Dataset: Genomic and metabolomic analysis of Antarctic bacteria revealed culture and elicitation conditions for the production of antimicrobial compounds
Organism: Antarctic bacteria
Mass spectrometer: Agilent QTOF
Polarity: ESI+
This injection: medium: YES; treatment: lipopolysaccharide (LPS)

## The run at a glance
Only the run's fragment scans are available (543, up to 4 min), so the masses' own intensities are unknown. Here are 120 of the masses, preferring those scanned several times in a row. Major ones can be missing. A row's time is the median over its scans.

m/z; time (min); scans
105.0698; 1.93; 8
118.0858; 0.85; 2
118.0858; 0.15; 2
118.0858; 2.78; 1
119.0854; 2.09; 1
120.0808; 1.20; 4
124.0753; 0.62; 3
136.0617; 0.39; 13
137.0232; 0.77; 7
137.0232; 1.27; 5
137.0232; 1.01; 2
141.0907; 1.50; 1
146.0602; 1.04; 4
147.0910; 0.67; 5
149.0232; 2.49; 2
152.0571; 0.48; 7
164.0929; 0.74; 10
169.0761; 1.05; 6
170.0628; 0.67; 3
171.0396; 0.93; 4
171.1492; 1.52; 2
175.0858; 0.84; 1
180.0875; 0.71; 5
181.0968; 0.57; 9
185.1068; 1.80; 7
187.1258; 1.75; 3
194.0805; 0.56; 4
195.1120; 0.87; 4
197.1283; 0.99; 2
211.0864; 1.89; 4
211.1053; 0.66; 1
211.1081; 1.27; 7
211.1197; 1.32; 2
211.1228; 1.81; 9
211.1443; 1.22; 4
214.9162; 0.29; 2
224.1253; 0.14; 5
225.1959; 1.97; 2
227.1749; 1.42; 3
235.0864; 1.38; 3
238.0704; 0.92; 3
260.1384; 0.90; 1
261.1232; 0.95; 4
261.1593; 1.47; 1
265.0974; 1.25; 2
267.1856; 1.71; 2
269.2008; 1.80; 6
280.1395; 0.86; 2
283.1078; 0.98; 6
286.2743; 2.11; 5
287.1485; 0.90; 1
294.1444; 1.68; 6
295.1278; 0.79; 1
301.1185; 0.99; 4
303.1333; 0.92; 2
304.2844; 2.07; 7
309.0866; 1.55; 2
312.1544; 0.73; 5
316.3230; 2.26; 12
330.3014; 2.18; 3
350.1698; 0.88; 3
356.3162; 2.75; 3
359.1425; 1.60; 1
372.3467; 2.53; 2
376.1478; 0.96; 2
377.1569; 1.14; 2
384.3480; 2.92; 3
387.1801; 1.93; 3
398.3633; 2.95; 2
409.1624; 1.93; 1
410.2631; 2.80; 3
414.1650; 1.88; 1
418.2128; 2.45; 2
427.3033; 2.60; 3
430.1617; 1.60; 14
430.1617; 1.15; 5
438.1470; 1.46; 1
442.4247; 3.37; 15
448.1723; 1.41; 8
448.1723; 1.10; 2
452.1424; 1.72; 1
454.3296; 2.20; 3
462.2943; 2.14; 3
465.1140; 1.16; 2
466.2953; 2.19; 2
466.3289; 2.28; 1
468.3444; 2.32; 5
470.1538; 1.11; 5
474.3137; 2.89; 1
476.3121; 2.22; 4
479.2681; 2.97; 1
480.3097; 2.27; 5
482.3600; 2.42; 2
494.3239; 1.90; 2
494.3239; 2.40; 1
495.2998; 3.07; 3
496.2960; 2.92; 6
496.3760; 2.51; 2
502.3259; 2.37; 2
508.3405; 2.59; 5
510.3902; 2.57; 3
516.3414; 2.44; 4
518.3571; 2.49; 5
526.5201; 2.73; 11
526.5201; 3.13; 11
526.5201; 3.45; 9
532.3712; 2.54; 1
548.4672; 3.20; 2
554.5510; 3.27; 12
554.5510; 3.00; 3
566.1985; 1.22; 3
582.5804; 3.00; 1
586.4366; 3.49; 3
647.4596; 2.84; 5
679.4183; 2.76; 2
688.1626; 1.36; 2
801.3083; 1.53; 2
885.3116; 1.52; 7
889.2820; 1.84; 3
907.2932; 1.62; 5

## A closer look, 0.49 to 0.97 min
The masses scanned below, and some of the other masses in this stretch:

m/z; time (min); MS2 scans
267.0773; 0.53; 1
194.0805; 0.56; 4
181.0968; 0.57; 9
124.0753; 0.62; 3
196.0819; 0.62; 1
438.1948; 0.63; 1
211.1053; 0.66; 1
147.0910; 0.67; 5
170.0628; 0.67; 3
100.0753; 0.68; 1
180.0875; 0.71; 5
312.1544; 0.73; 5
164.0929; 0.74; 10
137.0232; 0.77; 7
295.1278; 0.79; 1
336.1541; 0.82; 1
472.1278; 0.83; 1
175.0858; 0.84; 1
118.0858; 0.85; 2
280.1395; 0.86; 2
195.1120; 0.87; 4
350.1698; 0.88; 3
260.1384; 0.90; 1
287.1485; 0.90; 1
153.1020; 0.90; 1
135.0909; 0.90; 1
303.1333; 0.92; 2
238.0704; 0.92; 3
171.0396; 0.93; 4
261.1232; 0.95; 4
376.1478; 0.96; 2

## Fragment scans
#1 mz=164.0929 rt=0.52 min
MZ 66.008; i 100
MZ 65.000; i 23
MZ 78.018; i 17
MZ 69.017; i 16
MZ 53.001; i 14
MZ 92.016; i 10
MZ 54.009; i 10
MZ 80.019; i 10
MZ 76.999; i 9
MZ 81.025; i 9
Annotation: C7H10N5+; most likely C7H9N5 as [M+H]+. No structure assigned. This scan alone may not settle the call.
Candidates for C7H9N5 [M+H]+, with the chance of each: 6-dimethylaminopurine, CN(C)c1ncnc2nc[nH]c12 (10%) | N-ethyl-7H-purin-6-amine, CCNc1ncnc2nc[nH]c12 (3%) | other (87%)

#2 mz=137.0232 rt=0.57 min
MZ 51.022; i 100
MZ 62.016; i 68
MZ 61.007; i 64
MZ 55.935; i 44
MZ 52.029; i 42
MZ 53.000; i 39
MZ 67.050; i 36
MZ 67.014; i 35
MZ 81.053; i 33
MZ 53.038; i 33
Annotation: Best ion formula, uncertain: C7H5O3+.
Peak formulas, by exact mass: 53.038 C4H5+ (loss of C3O3) | 53.000 C3HO+ (loss of C4H4O2) | 51.022 C4H3+ (loss of C3H2O3)
Candidates for C7H4O3 [M+H]+, with the chance of each: 2,5-dihydroxybicyclo[4.1.0]hepta-1,3,5-trien-7-one, O=c1c2c(O)ccc(O)c12 (8%) | 2,3-dihydroxybicyclo[4.1.0]hepta-1(6),2,4-trien-7-one, O=c1c2ccc(O)c(O)c12 (8%) | O=Cc1ccc(O)c2c1O2 (3%) | other (81%)

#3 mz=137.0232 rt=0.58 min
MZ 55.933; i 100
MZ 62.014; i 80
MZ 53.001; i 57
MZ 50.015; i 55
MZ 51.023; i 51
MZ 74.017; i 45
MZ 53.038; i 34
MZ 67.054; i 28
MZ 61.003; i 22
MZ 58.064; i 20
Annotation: C7H5O3+; most likely C7H4O3 as [M+H]+. No structure assigned. This scan alone may not settle the call.
Peak formulas, by exact mass: 53.038 C4H5+ (loss of C3O3) | 53.001 C3HO+ (loss of C4H4O2) | 51.023 C4H3+ (loss of C3H2O3)
Candidates for C7H4O3 [M+H]+, with the chance of each: 2,3-dihydroxybicyclo[4.1.0]hepta-1(6),2,4-trien-7-one, O=c1c2ccc(O)c(O)c12 (8%) | O=C1Oc2cccc(O)c21 (in silico) (6%) | 1,2-benzodioxol-3-one, O=c1ooc2ccccc12 (5%) | 2,5-dihydroxybicyclo[4.1.0]hepta-1,3,5-trien-7-one, O=c1c2c(O)ccc(O)c12 (5%) | other (76%)

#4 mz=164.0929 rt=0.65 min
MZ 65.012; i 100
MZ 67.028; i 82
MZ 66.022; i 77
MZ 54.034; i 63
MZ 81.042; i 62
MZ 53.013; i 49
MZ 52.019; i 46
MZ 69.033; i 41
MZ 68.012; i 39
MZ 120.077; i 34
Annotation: C7H10N5+; most likely C7H9N5 as [M+H]+. No structure assigned.
Peak formulas, by exact mass: 67.028 C3H3N2+ (loss of C4H7N3) | 65.012 C3HN2+ (loss of C4H9N3) | 54.034 C3H4N+ | 53.013 C2HN2+ | 52.019 C3H2N+
Candidates, with the chance of each: 6-dimethylaminopurine, CN(C)c1ncnc2nc[nH]c12 as [M+H]+ (32%) | 3,9-dimethyladenine, Cn1cnc2c(N)nc[n+](C)c21 as [M]+ (7%) | 5-(1H-imidazol-5-ylmethyl)-1H-imidazol-2-amine, Nc1ncc(Cc2cnc[nH]2)[nH]1 as [M+H]+ (5%) | other (56%)

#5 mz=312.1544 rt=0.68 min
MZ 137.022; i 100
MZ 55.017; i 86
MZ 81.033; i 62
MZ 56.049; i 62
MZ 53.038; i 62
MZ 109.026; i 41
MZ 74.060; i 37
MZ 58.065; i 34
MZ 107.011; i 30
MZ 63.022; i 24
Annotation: Low-mass fragments fit 74.060 C3H8NO+, 58.065 C3H8N+, 56.049 C3H6N+, 55.017 C3H3O+. Tentative formulas, best first: C14H22N3O5+, score 0.30. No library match.

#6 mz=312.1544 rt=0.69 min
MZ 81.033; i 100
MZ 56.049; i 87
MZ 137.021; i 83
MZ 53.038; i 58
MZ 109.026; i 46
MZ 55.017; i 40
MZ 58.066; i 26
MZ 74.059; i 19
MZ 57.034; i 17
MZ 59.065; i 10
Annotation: Low-mass fragments fit 74.059 C3H8NO+, 58.066 C3H8N+, 57.034 C3H5O+, 56.049 C3H6N+, 55.017 C3H3O+. Tentative formulas, best first: C14H22N3O5+, score 0.31. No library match.

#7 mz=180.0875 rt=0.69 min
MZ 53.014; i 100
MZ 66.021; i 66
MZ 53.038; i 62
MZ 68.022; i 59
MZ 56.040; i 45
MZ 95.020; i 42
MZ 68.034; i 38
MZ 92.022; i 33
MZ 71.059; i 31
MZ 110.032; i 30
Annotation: Ion formula C7H10N5O+; adduct and structure open. This scan alone may not settle the call. Some main peaks are unassigned, so the spectrum may be mixed.

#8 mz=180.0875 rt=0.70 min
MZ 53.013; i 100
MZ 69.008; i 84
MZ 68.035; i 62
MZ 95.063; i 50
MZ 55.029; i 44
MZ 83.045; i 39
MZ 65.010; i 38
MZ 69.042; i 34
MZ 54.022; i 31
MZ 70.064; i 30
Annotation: C7H10N5O+; most likely C7H9N5O as [M+H]+. No structure assigned. This scan alone may not settle the call.
Peak formulas, by exact mass: 70.064 C4H8N+ | 69.008 C2HN2O+ | 55.029 C2H3N2+ | 53.013 C2HN2+

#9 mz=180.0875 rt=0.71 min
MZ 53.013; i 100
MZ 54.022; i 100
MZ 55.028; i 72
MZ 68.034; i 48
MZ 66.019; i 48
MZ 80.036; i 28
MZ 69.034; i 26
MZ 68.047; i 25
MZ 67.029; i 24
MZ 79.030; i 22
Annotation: C7H10N5O+; most likely C7H9N5O as [M+H]+. No structure assigned. This scan alone may not settle the call.
Peak formulas, by exact mass: 79.030 C4H3N2+ | 69.034 C4H5O+ | 67.029 C3H3N2+ | 55.028 C2H3N2+ | 53.013 C2HN2+
Candidates, with the chance of each: 7-Ethyl-guanine, CC[n+]1c[nH]c2nc(N)[nH]c(=O)c21 as [M+H]+ (11%) | CN(C)c1nc2nc[nH]c2c(=O)[nH]1 as [M+H]+ (9%) | N2-Ethyl-guanine, CCNc1nc2nc[nH]c2c(=O)[nH]1 as [M+H]+ (3%) | 2-amino-9-ethyl-1,7-dihydropurin-9-ium-6-one, CC[n+]1c[nH]c2c(=O)[nH]c(N)nc21 as [M+H]+ (3%) | other (74%)

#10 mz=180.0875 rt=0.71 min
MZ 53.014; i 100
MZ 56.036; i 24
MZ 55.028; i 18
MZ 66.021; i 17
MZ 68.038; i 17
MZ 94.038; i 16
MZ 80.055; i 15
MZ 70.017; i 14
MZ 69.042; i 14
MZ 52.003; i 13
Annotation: Best ion formula, uncertain: C7H10N5O+.
Peak formulas, by exact mass: 55.028 C2H3N2+ | 53.014 C2HN2+
Candidates for C7H9N5O [M+H]+, with the chance of each: 4-(dimethylamino)-6-methoxy-1,3,5-triazine-2-carbonitrile, COc1nc(C#N)nc(N(C)C)n1 (11%) | Cn1cnc2c1c(O)nc(=N)n2C (5%) | 2-imino-1,3-dimethyl-7H-purin-6-one, Cn1c(=O)c2[nH]cnc2n(C)c1=N (3%) | other (81%)

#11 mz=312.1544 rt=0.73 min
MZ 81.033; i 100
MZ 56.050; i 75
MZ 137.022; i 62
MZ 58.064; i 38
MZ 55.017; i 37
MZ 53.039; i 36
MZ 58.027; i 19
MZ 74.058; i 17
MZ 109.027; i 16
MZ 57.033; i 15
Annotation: Low-mass fragments fit 74.058 C3H8NO+, 58.064 C3H8N+, 58.027 C2H4NO+, 57.033 C3H5O+, 56.050 C3H6N+, 55.017 C3H3O+, 53.039 C4H5+. Tentative formulas, best first: C14H22N3O5+, score 0.34. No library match.

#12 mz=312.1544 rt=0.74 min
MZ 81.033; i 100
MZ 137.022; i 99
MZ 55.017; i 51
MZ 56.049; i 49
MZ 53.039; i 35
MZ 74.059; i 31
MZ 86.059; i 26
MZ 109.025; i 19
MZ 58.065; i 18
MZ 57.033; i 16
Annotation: Low-mass fragments fit 86.059 C4H8NO+, 74.059 C3H8NO+, 58.065 C3H8N+, 57.033 C3H5O+, 56.049 C3H6N+, 55.017 C3H3O+, 53.039 C4H5+. Tentative formulas, best first: C14H22N3O5+, score 0.37. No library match.

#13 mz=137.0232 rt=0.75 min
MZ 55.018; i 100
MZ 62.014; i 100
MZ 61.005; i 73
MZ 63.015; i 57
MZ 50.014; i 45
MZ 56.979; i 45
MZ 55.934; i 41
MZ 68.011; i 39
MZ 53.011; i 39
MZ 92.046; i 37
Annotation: Best ion formula, uncertain: C7H5O3+. Some main peaks are unassigned, so the spectrum may be mixed.

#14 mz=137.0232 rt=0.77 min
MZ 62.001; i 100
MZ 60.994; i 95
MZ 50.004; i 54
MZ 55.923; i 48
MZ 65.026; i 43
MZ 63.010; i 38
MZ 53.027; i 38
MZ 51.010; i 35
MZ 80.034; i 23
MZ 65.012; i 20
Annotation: Ion formula C7H5O3+; adduct and structure open. This scan alone may not settle the call. Some main peaks are unassigned, so the spectrum may be mixed.

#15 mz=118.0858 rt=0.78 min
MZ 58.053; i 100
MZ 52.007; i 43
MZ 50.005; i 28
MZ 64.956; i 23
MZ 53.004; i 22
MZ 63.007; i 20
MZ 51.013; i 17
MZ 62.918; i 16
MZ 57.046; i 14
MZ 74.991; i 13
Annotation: Best ion formula, uncertain: C5H12NO2+. Some main peaks are unassigned, so the spectrum may be mixed.

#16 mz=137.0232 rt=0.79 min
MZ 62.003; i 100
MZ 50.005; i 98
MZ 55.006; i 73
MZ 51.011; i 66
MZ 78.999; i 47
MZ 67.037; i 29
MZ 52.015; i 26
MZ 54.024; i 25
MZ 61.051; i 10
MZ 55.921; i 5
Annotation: Ion formula C7H5O3+; adduct and structure open. This scan alone may not settle the call. Some main peaks are unassigned, so the spectrum may be mixed.

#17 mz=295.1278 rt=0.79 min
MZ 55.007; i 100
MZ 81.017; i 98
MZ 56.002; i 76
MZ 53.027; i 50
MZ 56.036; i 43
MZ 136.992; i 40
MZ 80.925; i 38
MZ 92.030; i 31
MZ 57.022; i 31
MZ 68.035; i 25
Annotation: Best ion formula, uncertain: C14H19N2O5+. This ion alone may not settle the call.

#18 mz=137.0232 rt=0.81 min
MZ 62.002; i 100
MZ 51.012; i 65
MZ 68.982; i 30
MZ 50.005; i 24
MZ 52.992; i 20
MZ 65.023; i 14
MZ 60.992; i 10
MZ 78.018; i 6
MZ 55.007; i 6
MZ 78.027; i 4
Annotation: Best ion formula, uncertain: C7H5O3+. This scan alone may not settle the call. Some main peaks are unassigned, so the spectrum may be mixed.

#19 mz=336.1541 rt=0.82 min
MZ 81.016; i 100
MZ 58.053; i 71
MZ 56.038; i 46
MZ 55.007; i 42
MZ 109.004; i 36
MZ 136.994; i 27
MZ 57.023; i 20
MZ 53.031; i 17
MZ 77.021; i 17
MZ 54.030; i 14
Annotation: Formula: undetermined. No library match.

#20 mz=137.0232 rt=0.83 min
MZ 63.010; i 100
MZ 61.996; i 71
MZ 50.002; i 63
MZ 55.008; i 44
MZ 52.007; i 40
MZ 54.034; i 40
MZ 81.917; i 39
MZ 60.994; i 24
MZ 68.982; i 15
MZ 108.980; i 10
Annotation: Ion formula C7H5O3+; adduct and structure open. This scan alone may not settle the call. Some main peaks are unassigned, so the spectrum may be mixed.

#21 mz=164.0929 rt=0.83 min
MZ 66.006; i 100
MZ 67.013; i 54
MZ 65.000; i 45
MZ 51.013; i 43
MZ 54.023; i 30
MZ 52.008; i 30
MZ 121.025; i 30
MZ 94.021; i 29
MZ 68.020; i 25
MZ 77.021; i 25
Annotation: Ion formula C7H10N5+; adduct and structure open. This scan alone may not settle the call. Some main peaks are unassigned, so the spectrum may be mixed.

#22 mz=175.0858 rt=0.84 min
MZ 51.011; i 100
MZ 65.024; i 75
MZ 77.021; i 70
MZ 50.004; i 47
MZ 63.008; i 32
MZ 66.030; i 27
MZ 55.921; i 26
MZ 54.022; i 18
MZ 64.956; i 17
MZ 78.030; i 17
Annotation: Ion formula C10H11N2O+; adduct and structure open. This scan alone may not settle the call. Some main peaks are unassigned, so the spectrum may be mixed.

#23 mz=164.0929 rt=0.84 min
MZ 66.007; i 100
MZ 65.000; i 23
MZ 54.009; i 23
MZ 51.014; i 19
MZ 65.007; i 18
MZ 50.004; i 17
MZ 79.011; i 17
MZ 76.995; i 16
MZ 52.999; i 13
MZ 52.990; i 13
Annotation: Ion formula C7H10N5+; adduct and structure open. This scan alone may not settle the call. Some main peaks are unassigned, so the spectrum may be mixed.

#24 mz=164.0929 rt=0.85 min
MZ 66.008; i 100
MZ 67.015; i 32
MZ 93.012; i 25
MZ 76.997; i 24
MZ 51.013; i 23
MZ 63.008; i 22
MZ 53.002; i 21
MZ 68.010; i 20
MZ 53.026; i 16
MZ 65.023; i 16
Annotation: Ion formula C7H10N5+; adduct and structure open. This scan alone may not settle the call. Some main peaks are unassigned, so the spectrum may be mixed.

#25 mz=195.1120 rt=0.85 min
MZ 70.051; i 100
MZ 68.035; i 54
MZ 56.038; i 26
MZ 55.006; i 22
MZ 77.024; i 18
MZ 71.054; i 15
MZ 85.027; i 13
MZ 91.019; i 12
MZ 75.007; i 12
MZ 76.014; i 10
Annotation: C10H15N2O2+; most likely C10H14N2O2 as [M+H]+. No structure assigned. This scan alone may not settle the call.
Peak formulas, by exact mass: 85.027 C4H5O2+

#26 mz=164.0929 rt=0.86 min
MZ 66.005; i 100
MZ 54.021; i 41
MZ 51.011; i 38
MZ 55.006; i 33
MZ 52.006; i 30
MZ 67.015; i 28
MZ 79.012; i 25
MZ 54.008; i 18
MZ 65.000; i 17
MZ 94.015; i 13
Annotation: Ion formula C7H10N5+; adduct and structure open. This scan alone may not settle the call. Some main peaks are unassigned, so the spectrum may be mixed.

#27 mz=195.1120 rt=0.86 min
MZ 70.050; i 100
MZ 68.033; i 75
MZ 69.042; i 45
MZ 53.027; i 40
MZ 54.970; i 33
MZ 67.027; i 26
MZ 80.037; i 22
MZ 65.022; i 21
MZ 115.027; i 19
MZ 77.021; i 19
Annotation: Best ion formula, uncertain: C10H15N2O2+. This scan alone may not settle the call. Some main peaks are unassigned, so the spectrum may be mixed.

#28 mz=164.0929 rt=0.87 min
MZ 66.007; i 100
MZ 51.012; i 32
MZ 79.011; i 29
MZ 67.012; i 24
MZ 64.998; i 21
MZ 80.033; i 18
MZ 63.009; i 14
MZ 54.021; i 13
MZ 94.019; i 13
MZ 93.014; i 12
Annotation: Ion formula C7H10N5+; adduct and structure open. This scan alone may not settle the call. Some main peaks are unassigned, so the spectrum may be mixed.

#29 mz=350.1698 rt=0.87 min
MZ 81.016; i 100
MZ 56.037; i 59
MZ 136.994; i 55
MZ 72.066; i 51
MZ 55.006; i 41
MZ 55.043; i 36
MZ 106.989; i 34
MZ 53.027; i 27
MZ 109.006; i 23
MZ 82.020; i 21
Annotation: Best ion formula, uncertain: C17H24N3O5+. This ion alone may not settle the call. Some main peaks are unassigned, so the spectrum may be mixed.

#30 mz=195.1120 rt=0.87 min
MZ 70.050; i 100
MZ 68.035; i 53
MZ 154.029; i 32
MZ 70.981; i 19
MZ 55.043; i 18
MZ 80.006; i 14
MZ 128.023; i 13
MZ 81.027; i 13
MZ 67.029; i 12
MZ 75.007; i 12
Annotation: Best ion formula, uncertain: C10H15N2O2+. This scan alone may not settle the call. Some main peaks are unassigned, so the spectrum may be mixed.

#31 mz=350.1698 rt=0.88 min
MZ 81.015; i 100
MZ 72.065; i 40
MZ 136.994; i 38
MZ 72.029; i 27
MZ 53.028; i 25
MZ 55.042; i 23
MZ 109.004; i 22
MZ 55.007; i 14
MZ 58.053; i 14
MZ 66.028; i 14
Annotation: Best ion formula, uncertain: C17H24N3O5+. This ion alone may not settle the call. Some main peaks are unassigned, so the spectrum may be mixed.

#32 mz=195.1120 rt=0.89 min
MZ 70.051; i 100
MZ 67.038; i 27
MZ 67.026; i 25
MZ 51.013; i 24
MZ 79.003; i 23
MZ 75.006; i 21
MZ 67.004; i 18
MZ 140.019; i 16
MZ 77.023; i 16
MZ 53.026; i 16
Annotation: Best ion formula, uncertain: C10H15N2O2+. Some main peaks are unassigned, so the spectrum may be mixed.

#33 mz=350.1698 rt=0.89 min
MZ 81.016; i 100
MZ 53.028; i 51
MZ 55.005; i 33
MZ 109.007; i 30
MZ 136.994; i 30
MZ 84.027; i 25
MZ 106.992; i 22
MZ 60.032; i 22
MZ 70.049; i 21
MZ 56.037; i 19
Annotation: Best ion formula, uncertain: C17H24N3O5+. This ion alone may not settle the call. Some main peaks are unassigned, so the spectrum may be mixed.

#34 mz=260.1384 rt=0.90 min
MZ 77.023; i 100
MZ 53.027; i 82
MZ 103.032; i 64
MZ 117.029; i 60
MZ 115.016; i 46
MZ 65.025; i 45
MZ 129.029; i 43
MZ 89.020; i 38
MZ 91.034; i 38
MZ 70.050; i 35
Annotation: Formula: undetermined. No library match.

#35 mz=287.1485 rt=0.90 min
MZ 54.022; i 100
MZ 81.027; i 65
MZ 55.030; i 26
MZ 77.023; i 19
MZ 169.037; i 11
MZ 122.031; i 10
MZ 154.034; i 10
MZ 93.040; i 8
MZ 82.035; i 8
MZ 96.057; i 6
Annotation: Low-mass fragments fit 77.023 C2H5O3+, 55.030 C2H3N2+. Formula: undetermined. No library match.

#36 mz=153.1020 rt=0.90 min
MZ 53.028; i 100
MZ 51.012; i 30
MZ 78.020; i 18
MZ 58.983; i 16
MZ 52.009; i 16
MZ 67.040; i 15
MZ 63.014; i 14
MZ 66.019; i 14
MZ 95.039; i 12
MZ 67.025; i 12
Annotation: Best ion formula, uncertain: C8H13N2O+. This scan alone may not settle the call. Some main peaks are unassigned, so the spectrum may be mixed.

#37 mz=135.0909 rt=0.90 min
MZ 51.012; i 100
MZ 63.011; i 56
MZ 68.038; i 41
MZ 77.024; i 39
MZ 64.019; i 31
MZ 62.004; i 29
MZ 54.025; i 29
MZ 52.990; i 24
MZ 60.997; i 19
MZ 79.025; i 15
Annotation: Best ion formula, uncertain: C8H11N2+. Some main peaks are unassigned, so the spectrum may be mixed.

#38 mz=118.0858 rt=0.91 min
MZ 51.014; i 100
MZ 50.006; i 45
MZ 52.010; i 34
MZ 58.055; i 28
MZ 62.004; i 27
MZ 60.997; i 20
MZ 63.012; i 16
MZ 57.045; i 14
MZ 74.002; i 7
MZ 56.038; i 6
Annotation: Ion formula C5H12NO2+; adduct and structure open. This scan alone may not settle the call. Some main peaks are unassigned, so the spectrum may be mixed.

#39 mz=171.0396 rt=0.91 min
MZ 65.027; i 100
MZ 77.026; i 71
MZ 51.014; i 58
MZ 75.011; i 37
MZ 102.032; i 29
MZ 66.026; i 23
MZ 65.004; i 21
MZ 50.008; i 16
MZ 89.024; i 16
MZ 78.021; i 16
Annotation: Best ion formula, uncertain: C9H8NaO2+. This ion alone may not settle the call. Some main peaks are unassigned, so the spectrum may be mixed.

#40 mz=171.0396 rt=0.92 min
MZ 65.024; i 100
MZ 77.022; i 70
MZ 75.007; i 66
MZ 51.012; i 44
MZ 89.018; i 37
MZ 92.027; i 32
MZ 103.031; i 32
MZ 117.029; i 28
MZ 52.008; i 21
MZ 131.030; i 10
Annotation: Best ion formula, uncertain: C9H8NaO2+. This ion alone may not settle the call. Some main peaks are unassigned, so the spectrum may be mixed.

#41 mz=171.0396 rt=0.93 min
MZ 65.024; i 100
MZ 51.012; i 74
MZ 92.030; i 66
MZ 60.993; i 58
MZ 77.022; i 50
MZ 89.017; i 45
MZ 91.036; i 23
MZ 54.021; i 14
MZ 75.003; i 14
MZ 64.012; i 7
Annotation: Best ion formula, uncertain: C9H8NaO2+. This ion alone may not settle the call. Some main peaks are unassigned, so the spectrum may be mixed.

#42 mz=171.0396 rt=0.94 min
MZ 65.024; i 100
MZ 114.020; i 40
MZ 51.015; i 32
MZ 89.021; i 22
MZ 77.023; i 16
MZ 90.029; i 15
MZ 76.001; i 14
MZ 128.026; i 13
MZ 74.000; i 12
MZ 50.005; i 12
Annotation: Best ion formula, uncertain: C9H8NaO2+. This ion alone may not settle the call. Some main peaks are unassigned, so the spectrum may be mixed.

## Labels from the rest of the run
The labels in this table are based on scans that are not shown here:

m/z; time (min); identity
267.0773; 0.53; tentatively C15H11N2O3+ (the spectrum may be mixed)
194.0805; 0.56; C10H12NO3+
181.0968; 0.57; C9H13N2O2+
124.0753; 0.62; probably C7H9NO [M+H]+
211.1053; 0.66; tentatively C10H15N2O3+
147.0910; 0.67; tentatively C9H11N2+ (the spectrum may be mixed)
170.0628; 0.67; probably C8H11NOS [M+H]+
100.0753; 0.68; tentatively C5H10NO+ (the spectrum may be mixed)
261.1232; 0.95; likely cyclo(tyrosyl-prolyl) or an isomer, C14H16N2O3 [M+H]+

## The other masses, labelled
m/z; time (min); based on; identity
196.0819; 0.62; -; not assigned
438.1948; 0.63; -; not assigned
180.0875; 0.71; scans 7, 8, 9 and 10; probably C7H9N5O [M+H]+
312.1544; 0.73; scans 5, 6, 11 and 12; not assigned
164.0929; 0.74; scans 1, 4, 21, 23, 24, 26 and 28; probably C7H9N5 [M+H]+
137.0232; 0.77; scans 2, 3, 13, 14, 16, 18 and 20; probably C7H4O3 [M+H]+
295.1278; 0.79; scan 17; tentatively C14H19N2O5+
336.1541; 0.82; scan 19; not assigned
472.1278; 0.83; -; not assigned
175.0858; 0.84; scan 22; probably C10H11N2O+ (the spectrum may be mixed)
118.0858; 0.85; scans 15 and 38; tentatively C5H12NO2+ (the spectrum may be mixed)
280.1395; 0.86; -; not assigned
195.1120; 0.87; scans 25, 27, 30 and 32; probably C10H14N2O2 [M+H]+
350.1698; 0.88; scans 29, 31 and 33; tentatively C17H24N3O5+ (the spectrum may be mixed)
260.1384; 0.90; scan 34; not assigned
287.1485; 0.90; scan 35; not assigned
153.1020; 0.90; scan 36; tentatively C8H13N2O+ (the spectrum may be mixed)
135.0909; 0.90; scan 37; tentatively C8H11N2+ (the spectrum may be mixed)
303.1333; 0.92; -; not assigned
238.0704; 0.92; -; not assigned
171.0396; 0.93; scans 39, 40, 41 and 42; tentatively C9H8NaO2+ (the spectrum may be mixed)
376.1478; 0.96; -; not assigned